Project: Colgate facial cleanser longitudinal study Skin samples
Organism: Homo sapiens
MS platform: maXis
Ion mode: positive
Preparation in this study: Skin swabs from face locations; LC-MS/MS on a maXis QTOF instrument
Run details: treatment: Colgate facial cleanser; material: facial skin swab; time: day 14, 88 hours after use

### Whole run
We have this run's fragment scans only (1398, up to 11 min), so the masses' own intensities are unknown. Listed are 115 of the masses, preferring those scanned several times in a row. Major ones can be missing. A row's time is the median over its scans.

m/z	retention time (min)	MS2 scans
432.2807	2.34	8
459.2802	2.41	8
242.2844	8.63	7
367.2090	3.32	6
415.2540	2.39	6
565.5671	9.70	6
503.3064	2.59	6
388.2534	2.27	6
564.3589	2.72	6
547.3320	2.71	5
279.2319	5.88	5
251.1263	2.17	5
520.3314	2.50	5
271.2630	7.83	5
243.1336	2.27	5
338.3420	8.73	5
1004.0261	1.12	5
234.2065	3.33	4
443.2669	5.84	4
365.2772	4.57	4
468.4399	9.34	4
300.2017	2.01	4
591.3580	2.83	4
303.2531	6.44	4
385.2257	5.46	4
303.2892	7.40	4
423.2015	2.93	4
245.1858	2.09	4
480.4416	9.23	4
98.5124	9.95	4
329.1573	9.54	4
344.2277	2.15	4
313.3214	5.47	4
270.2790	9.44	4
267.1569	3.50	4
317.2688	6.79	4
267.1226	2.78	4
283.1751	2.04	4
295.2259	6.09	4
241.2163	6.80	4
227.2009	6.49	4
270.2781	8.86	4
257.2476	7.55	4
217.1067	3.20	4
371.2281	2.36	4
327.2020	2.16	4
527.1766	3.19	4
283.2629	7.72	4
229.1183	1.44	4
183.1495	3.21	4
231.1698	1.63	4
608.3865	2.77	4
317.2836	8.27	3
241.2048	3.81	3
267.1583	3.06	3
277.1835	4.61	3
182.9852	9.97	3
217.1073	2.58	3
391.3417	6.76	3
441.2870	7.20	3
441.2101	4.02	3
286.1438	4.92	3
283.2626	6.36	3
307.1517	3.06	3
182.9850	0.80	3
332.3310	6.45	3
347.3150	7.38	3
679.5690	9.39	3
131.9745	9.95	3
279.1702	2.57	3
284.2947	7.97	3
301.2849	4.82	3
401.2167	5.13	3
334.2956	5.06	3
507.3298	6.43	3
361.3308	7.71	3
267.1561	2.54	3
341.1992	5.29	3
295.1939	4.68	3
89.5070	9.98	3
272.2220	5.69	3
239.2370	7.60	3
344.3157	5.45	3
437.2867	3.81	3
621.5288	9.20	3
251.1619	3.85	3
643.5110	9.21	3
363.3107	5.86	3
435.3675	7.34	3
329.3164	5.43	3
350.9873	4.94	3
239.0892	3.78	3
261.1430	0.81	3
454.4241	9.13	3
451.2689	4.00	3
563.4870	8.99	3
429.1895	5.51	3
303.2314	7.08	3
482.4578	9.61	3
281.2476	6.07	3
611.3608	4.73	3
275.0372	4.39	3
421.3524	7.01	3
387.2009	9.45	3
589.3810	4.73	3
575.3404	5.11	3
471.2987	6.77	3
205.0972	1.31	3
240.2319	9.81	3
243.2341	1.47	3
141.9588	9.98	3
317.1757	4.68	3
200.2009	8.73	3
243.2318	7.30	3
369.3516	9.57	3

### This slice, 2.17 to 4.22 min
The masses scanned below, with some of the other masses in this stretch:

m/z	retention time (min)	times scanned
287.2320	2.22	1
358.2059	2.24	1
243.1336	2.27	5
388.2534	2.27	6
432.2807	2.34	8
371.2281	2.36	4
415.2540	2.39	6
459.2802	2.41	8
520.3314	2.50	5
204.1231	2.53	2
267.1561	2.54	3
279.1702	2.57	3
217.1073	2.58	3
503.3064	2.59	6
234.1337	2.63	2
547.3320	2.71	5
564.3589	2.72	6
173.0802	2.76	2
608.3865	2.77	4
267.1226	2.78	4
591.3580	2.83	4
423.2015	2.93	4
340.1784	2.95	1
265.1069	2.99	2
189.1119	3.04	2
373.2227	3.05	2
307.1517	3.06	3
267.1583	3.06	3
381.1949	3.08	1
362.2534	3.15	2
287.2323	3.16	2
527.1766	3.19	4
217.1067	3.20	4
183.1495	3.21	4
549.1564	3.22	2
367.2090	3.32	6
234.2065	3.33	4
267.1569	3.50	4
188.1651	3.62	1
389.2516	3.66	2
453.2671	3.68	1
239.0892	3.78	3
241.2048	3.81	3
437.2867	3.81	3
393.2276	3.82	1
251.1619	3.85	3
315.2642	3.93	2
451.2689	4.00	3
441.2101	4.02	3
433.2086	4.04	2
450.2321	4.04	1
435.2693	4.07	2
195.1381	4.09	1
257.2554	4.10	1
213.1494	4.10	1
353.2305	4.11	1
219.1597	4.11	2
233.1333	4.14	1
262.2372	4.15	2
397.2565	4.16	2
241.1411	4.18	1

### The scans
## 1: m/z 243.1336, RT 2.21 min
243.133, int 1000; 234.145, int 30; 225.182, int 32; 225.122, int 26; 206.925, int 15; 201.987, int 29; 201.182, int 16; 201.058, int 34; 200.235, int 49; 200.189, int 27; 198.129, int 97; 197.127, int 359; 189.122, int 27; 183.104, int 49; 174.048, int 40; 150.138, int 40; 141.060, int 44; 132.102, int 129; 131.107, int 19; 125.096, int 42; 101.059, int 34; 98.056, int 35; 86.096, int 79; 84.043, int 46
Likely formula C11H18N2O4 ([M+H]+, ion C11H19N2O4+).

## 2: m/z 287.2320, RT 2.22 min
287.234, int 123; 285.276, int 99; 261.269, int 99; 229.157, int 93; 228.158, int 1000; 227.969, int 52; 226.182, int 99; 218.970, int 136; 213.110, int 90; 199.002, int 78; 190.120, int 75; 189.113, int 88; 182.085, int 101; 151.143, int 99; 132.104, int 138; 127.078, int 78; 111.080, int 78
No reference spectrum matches. Candidate ion formulas, none certain: C15H31N2O3+, score 0.24. Losses from the precursor: C3H9N to 228.158.

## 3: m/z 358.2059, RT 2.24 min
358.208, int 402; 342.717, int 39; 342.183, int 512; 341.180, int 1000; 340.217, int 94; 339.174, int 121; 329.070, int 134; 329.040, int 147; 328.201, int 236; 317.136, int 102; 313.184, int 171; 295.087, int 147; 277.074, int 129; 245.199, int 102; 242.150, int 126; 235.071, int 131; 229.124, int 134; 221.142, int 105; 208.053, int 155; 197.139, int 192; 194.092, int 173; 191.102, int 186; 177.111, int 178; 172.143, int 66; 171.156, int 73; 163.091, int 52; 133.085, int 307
Likely formula C15H27N5O5 ([M+H]+, ion C15H28N5O5+). This scan alone may not settle the call.
Annotated peaks:
177.111 = C8H17O4+
191.102 = C7H15N2O4+
194.092 = C9H12N3O2+
197.139 = C9H17N4O+
242.150 = C11H20N3O3+
341.180 = C15H25N4O5+
358.208 = precursor

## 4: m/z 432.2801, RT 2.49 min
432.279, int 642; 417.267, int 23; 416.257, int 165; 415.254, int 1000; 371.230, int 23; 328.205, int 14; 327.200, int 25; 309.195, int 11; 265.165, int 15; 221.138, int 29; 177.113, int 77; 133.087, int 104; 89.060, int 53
Likely Nonaethylene glycol, OCCOCCOCCOCCOCCOCCOCCOCCOCCO (C18H38O10, [M+NH4]+). Likely class: Organooxygen compounds.
Annotated peaks:
89.060 = C4H9O2+ (*CCOCCO)
133.087 = C6H13O3+ (*CCOCCOCCO)
177.113 = C8H17O4+ (*CCOCCOCCOCCO)
415.254 = C18H39O10+
432.279 = precursor
Chance of each structure for C18H38O10 [M+NH4]+:
Nonaethylene glycol, OCCOCCOCCOCCOCCOCCOCCOCCOCCO (0.87)
none of these (0.13)

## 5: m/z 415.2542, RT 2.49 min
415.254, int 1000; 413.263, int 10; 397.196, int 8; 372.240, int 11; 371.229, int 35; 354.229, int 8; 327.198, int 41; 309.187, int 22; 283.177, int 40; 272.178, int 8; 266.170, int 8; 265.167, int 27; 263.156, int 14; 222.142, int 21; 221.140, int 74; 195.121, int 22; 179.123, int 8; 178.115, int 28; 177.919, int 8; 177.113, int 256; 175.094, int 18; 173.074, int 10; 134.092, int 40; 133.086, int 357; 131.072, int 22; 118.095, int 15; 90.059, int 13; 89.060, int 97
Appears at about the same time as scan 4, and together they fit one molecule, C18H38O10, as [M+NH4]+ there and [M+H]+ here. That would make the ion C18H39O10+.
Annotated peaks:
89.060 = C4H9O2+
133.086 = C6H13O3+
177.113 = C8H17O4+
221.140 = C10H21O5+
265.167 = C12H25O6+
283.177 = C12H27O7+
371.229 = C16H35O9+
415.254 = precursor

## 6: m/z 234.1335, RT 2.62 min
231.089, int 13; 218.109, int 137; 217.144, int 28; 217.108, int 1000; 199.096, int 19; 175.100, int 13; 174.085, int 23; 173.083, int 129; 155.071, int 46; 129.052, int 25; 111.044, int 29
Lactone G (AA-DEG), O=C1CCCCC(=O)OCCOCCO1; C10H16O5, [M+NH4]+. No standard was run.
Annotated peaks:
155.071 = C8H11O3+
217.108 = C10H17O5+
Chance of each structure for C10H16O5 [M+NH4]+:
Lactone G (AA-DEG), O=C1CCCCC(=O)OCCOCCO1 (0.90)
none of these (0.10)

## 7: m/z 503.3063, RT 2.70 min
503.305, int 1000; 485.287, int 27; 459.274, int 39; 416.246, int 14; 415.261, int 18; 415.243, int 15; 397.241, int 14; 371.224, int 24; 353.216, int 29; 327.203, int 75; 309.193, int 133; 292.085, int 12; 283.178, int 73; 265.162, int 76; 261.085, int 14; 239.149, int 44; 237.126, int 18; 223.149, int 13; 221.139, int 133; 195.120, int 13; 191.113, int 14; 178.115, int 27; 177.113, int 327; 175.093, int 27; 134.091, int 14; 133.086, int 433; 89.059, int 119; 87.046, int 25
Ion formula C22H47O12+; adduct and structure open.
Annotated peaks:
89.059 = C4H9O2+
133.086 = C6H13O3+
177.113 = C8H17O4+
221.139 = C10H21O5+
237.126 = C17H17O+
239.149 = C10H23O6+
309.193 = C14H29O7+
327.203 = C14H31O8+
353.216 = C16H33O8+
503.305 = precursor

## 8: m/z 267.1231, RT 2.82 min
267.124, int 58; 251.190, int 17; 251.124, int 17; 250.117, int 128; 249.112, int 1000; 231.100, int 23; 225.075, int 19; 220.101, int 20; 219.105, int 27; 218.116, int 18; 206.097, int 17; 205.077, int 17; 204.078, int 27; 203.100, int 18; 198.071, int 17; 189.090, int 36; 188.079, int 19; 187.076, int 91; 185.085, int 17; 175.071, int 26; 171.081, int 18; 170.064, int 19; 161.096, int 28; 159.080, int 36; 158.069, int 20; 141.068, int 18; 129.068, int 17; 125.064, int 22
Likely formula C14H18O5 ([M+H]+, ion C14H19O5+).
Annotated peaks:
187.076 = C12H11O2+
249.112 = C14H17O4+
267.124 = precursor

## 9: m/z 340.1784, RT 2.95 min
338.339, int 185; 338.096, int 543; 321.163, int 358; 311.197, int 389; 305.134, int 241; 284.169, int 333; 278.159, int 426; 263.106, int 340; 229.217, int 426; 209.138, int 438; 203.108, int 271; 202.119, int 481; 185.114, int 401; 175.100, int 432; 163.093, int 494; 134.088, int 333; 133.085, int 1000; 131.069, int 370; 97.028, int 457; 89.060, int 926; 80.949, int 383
Best ion formula, uncertain: C14H30NO6S+. This scan alone may not settle the call.
Annotated peaks:
89.060 = C4H9O2+
97.028 = C5H5O2+
133.085 = C6H13O3+
203.108 = C13H15O2+
209.138 = C9H21O5+
278.159 = C12H24NO6+

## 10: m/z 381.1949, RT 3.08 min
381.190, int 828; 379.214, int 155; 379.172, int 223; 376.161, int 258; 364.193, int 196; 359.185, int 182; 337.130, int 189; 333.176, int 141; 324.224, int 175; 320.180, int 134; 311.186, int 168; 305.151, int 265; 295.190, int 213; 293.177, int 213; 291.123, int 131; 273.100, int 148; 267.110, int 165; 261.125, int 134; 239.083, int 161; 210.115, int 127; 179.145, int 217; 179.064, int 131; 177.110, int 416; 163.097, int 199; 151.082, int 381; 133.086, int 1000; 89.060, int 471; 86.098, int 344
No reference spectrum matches. Formula: undetermined. By mass alone: 89.060 C4H9O2+, 86.098 C5H12N+. Often a marker: 89.060 (polyethylene glycol unit), 86.098 (leucine or isoleucine immonium); isomers are possible.

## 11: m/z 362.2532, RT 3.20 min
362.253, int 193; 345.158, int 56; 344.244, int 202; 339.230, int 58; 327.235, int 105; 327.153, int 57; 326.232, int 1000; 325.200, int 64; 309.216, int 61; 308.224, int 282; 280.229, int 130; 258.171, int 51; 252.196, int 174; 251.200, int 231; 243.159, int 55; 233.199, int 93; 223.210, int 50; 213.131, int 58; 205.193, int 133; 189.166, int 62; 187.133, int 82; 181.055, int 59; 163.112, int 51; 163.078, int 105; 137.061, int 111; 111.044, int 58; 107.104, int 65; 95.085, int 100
Likely formula C18H35NO6 ([M+H]+, ion C18H36NO6+).
Annotated peaks:
95.085 = C7H11+
111.044 = C6H7O2+
137.061 = C8H9O2+
163.112 = C11H15O+
187.133 = C10H19O3+
243.159 = C13H23O4+
251.200 = C16H27O2+
252.196 = C15H26NO2+
258.171 = C13H24NO4+
280.229 = C17H30NO2+
308.224 = C18H30NO3+
326.232 = C18H32NO4+
344.244 = C18H34NO5+
362.253 = precursor
Chance of each structure for C18H35NO6 [M+H]+:
Broussonetine F, O=C(CCCCO)CCCCCCCC(O)C1NC(CO)C(O)C1O (0.10)
Broussonetine E, O=C(CCCO)CCCCCCCCC(O)C1NC(CO)C(O)C1O (0.08)
none of these (0.82)

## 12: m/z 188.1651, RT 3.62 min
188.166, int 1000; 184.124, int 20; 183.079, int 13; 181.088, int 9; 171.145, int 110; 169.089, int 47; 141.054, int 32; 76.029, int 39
Best ion formula, uncertain: C10H22NO2+. This scan alone may not settle the call.

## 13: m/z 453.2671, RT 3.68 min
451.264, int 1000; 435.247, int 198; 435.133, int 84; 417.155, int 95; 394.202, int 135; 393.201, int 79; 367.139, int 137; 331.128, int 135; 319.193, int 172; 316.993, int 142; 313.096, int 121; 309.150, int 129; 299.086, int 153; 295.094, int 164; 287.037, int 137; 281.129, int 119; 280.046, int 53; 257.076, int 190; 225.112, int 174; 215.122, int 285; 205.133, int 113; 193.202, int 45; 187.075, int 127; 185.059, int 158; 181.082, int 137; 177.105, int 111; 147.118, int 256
Best ion formula, uncertain: C21H41O10+. This scan alone may not settle the call. Some main peaks are unassigned, so the spectrum may be mixed.

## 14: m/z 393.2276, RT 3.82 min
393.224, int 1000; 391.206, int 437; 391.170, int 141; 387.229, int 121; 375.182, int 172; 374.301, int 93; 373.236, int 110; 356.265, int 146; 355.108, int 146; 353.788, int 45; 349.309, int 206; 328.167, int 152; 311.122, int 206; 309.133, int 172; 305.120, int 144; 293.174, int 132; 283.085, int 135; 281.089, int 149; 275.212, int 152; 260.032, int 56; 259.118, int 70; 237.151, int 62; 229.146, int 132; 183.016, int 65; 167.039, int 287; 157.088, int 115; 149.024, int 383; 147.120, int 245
Best ion formula, uncertain: C20H34NaO6+. This scan alone may not settle the call.

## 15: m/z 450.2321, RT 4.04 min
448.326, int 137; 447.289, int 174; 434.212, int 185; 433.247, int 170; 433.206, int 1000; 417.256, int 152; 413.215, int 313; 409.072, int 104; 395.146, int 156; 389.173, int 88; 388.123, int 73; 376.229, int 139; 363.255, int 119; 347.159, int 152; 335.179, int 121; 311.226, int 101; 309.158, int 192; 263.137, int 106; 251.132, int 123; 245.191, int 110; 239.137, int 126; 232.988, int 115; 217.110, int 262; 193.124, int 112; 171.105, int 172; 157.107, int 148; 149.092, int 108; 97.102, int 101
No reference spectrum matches. Formula: undetermined. Losses from the precursor: NH3 to 433.206. By mass alone: 149.092 C5H13N2O3+, 97.102 C7H13+.

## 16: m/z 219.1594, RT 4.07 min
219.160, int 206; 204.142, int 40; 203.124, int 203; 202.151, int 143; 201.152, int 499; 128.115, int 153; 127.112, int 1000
A weak lead: MG 8:0, C11H22O4, [M+H]+. This scan alone may not settle the call.
Annotated peaks:
127.112 = C8H15O+
219.160 = precursor

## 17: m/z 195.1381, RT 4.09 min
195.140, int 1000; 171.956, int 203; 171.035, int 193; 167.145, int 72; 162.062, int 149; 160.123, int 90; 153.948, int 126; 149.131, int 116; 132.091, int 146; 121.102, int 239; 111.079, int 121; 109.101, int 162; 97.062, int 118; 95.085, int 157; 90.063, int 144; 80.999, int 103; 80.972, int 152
Best ion formula, uncertain: C12H19O2+.

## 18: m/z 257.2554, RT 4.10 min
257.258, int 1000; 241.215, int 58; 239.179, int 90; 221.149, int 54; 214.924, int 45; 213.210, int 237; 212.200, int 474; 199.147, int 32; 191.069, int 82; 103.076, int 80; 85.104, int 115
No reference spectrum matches. Formula: undetermined. Losses from the precursor: C2H7N to 212.200.

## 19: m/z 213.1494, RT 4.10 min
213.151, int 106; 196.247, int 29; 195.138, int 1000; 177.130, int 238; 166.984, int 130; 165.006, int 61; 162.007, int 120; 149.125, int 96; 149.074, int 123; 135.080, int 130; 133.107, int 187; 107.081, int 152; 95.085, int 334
Likely formula C12H20O3 ([M+H]+, ion C12H21O3+).
Annotated peaks:
95.085 = C7H11+
135.080 = C9H11O+
195.138 = C12H19O2+
213.151 = precursor
Chance of each structure for C12H20O3 [M+H]+:
7-pentyl-1,6-dioxaspiro[4.4]nonan-2-one, CCCCCC1CCC2(CCC(=O)O2)O1 (0.16)
none of these (0.84)

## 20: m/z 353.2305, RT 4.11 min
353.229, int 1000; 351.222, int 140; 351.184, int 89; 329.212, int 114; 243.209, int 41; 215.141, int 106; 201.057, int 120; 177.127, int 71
Best ion formula, uncertain: C20H33O5+. This scan alone may not settle the call.

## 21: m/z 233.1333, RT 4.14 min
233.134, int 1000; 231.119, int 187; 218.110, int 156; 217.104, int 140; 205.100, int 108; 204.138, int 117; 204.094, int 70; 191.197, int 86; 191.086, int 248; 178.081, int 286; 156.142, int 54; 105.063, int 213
Ion formula C18H17+; adduct and structure open. This scan alone may not settle the call.

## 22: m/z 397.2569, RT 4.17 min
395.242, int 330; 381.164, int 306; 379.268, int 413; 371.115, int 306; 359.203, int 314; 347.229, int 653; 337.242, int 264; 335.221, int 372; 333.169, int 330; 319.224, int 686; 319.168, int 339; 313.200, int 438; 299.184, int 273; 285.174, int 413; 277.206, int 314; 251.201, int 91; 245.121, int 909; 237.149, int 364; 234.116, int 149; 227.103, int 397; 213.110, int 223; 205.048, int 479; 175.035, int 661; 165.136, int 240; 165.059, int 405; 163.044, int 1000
Best ion formula, uncertain: C20H38NaO6+. This ion alone may not settle the call.

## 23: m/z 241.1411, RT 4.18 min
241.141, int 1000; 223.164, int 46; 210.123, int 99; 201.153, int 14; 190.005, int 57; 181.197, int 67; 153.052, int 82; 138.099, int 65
Appears at about the same time as scan 16, and the two masses fit one molecule, C11H22O4, as [M+H]+ there and [M+Na]+ here. That would make the ion C11H22NaO4+.

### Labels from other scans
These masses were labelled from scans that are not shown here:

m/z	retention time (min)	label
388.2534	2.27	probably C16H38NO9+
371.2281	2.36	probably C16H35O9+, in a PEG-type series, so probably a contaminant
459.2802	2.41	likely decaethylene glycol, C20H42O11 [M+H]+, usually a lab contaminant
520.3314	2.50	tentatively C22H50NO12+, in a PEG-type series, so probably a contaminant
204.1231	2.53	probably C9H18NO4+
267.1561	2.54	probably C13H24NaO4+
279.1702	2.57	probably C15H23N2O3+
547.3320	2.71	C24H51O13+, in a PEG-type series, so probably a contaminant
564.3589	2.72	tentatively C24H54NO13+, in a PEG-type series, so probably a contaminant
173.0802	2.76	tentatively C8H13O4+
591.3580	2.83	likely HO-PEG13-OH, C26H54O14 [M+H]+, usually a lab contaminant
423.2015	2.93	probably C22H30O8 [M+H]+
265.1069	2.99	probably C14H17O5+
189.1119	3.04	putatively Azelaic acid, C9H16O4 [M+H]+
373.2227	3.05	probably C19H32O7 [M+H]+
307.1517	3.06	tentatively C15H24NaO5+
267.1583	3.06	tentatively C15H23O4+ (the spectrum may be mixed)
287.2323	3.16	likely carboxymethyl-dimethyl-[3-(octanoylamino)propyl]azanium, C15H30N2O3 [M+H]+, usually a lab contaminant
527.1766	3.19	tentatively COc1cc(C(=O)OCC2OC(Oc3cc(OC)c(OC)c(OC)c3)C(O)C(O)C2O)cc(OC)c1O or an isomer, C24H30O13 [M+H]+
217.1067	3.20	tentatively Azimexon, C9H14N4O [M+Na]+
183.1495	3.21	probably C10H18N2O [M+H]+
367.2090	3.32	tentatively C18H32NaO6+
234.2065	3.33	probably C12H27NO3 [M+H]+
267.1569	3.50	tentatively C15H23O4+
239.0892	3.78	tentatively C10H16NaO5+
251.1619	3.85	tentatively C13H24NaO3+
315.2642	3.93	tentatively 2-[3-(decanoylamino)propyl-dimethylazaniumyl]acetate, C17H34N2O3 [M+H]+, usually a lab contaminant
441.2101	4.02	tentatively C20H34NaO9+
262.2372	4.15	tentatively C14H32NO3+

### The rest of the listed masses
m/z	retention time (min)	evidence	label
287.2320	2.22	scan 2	not assigned
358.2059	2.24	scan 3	probably C15H27N5O5 [M+H]+
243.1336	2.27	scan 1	probably C11H18N2O4 [M+H]+
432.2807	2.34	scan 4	likely Nonaethylene glycol, C18H38O10 [M+NH4]+, usually a lab contaminant
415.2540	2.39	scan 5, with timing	probably [M+H]+ of the molecule that gives 432.2807 (likely Nonaethylene glycol), usually a lab contaminant
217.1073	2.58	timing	probably [M+H]+ of the molecule that gives 234.1337 (Lactone G (AA-DEG)), usually a lab contaminant
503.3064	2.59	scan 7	C22H47O12+, in a PEG-type series, so probably a contaminant
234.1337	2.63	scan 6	Lactone G (AA-DEG), C10H16O5 [M+NH4]+, usually a lab contaminant
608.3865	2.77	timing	probably [M+NH4]+ of the molecule that gives 591.3580 (likely HO-PEG13-OH), usually a lab contaminant
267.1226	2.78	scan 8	probably C14H18O5 [M+H]+
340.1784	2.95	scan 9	tentatively C14H30NO6S+
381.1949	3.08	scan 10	not assigned
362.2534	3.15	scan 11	probably C18H35NO6 [M+H]+
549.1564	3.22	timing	probably [M+Na]+ of the molecule that gives 527.1766 (C24H30O13)
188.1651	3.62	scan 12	tentatively C10H22NO2+
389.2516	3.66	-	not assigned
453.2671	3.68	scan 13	tentatively C21H41O10+ (the spectrum may be mixed)
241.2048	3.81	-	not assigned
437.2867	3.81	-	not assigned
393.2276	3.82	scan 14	tentatively C20H34NaO6+
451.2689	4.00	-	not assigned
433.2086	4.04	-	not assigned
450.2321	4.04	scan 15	not assigned
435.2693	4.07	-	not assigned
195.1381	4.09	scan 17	tentatively C12H19O2+
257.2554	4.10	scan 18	not assigned
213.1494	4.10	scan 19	probably C12H20O3 [M+H]+
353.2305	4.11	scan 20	tentatively C20H33O5+
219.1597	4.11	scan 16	tentatively MG 8:0, C11H22O4 [M+H]+
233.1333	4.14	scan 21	probably C18H17+
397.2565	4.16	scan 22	tentatively C20H38NaO6+
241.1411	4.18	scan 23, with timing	probably [M+Na]+ of the molecule that gives 219.1597 (tentatively MG 8:0)

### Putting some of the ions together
- At 2.34 min, 2 masses probably come from one molecule, likely Nonaethylene glycol (C18H38O10), usually a lab contaminant: 432.2807 [M+NH4]+ and 415.2540 [M+H]+.
- At 2.63 min, 2 masses probably come from one molecule, Lactone G (AA-DEG) (C10H16O5), usually a lab contaminant: 234.1337 [M+NH4]+ and 217.1073 [M+H]+.
- At 2.83 min, 2 masses probably come from one molecule, likely HO-PEG13-OH (C26H54O14), usually a lab contaminant: 591.3580 [M+H]+ and 608.3865 [M+NH4]+.
- At 3.19 min, 2 masses probably come from one molecule, tentatively COc1cc(C(=O)OCC2OC(Oc3cc(OC)c(OC)c(OC)c3)C(O)C(O)C2O)cc(OC)c1O or an isomer (C24H30O13): 527.1766 [M+H]+ and 549.1564 [M+Na]+.
- At 4.11 min, 2 masses probably come from one molecule, tentatively MG 8:0 (C11H22O4): 219.1597 [M+H]+ and 241.1411 [M+Na]+.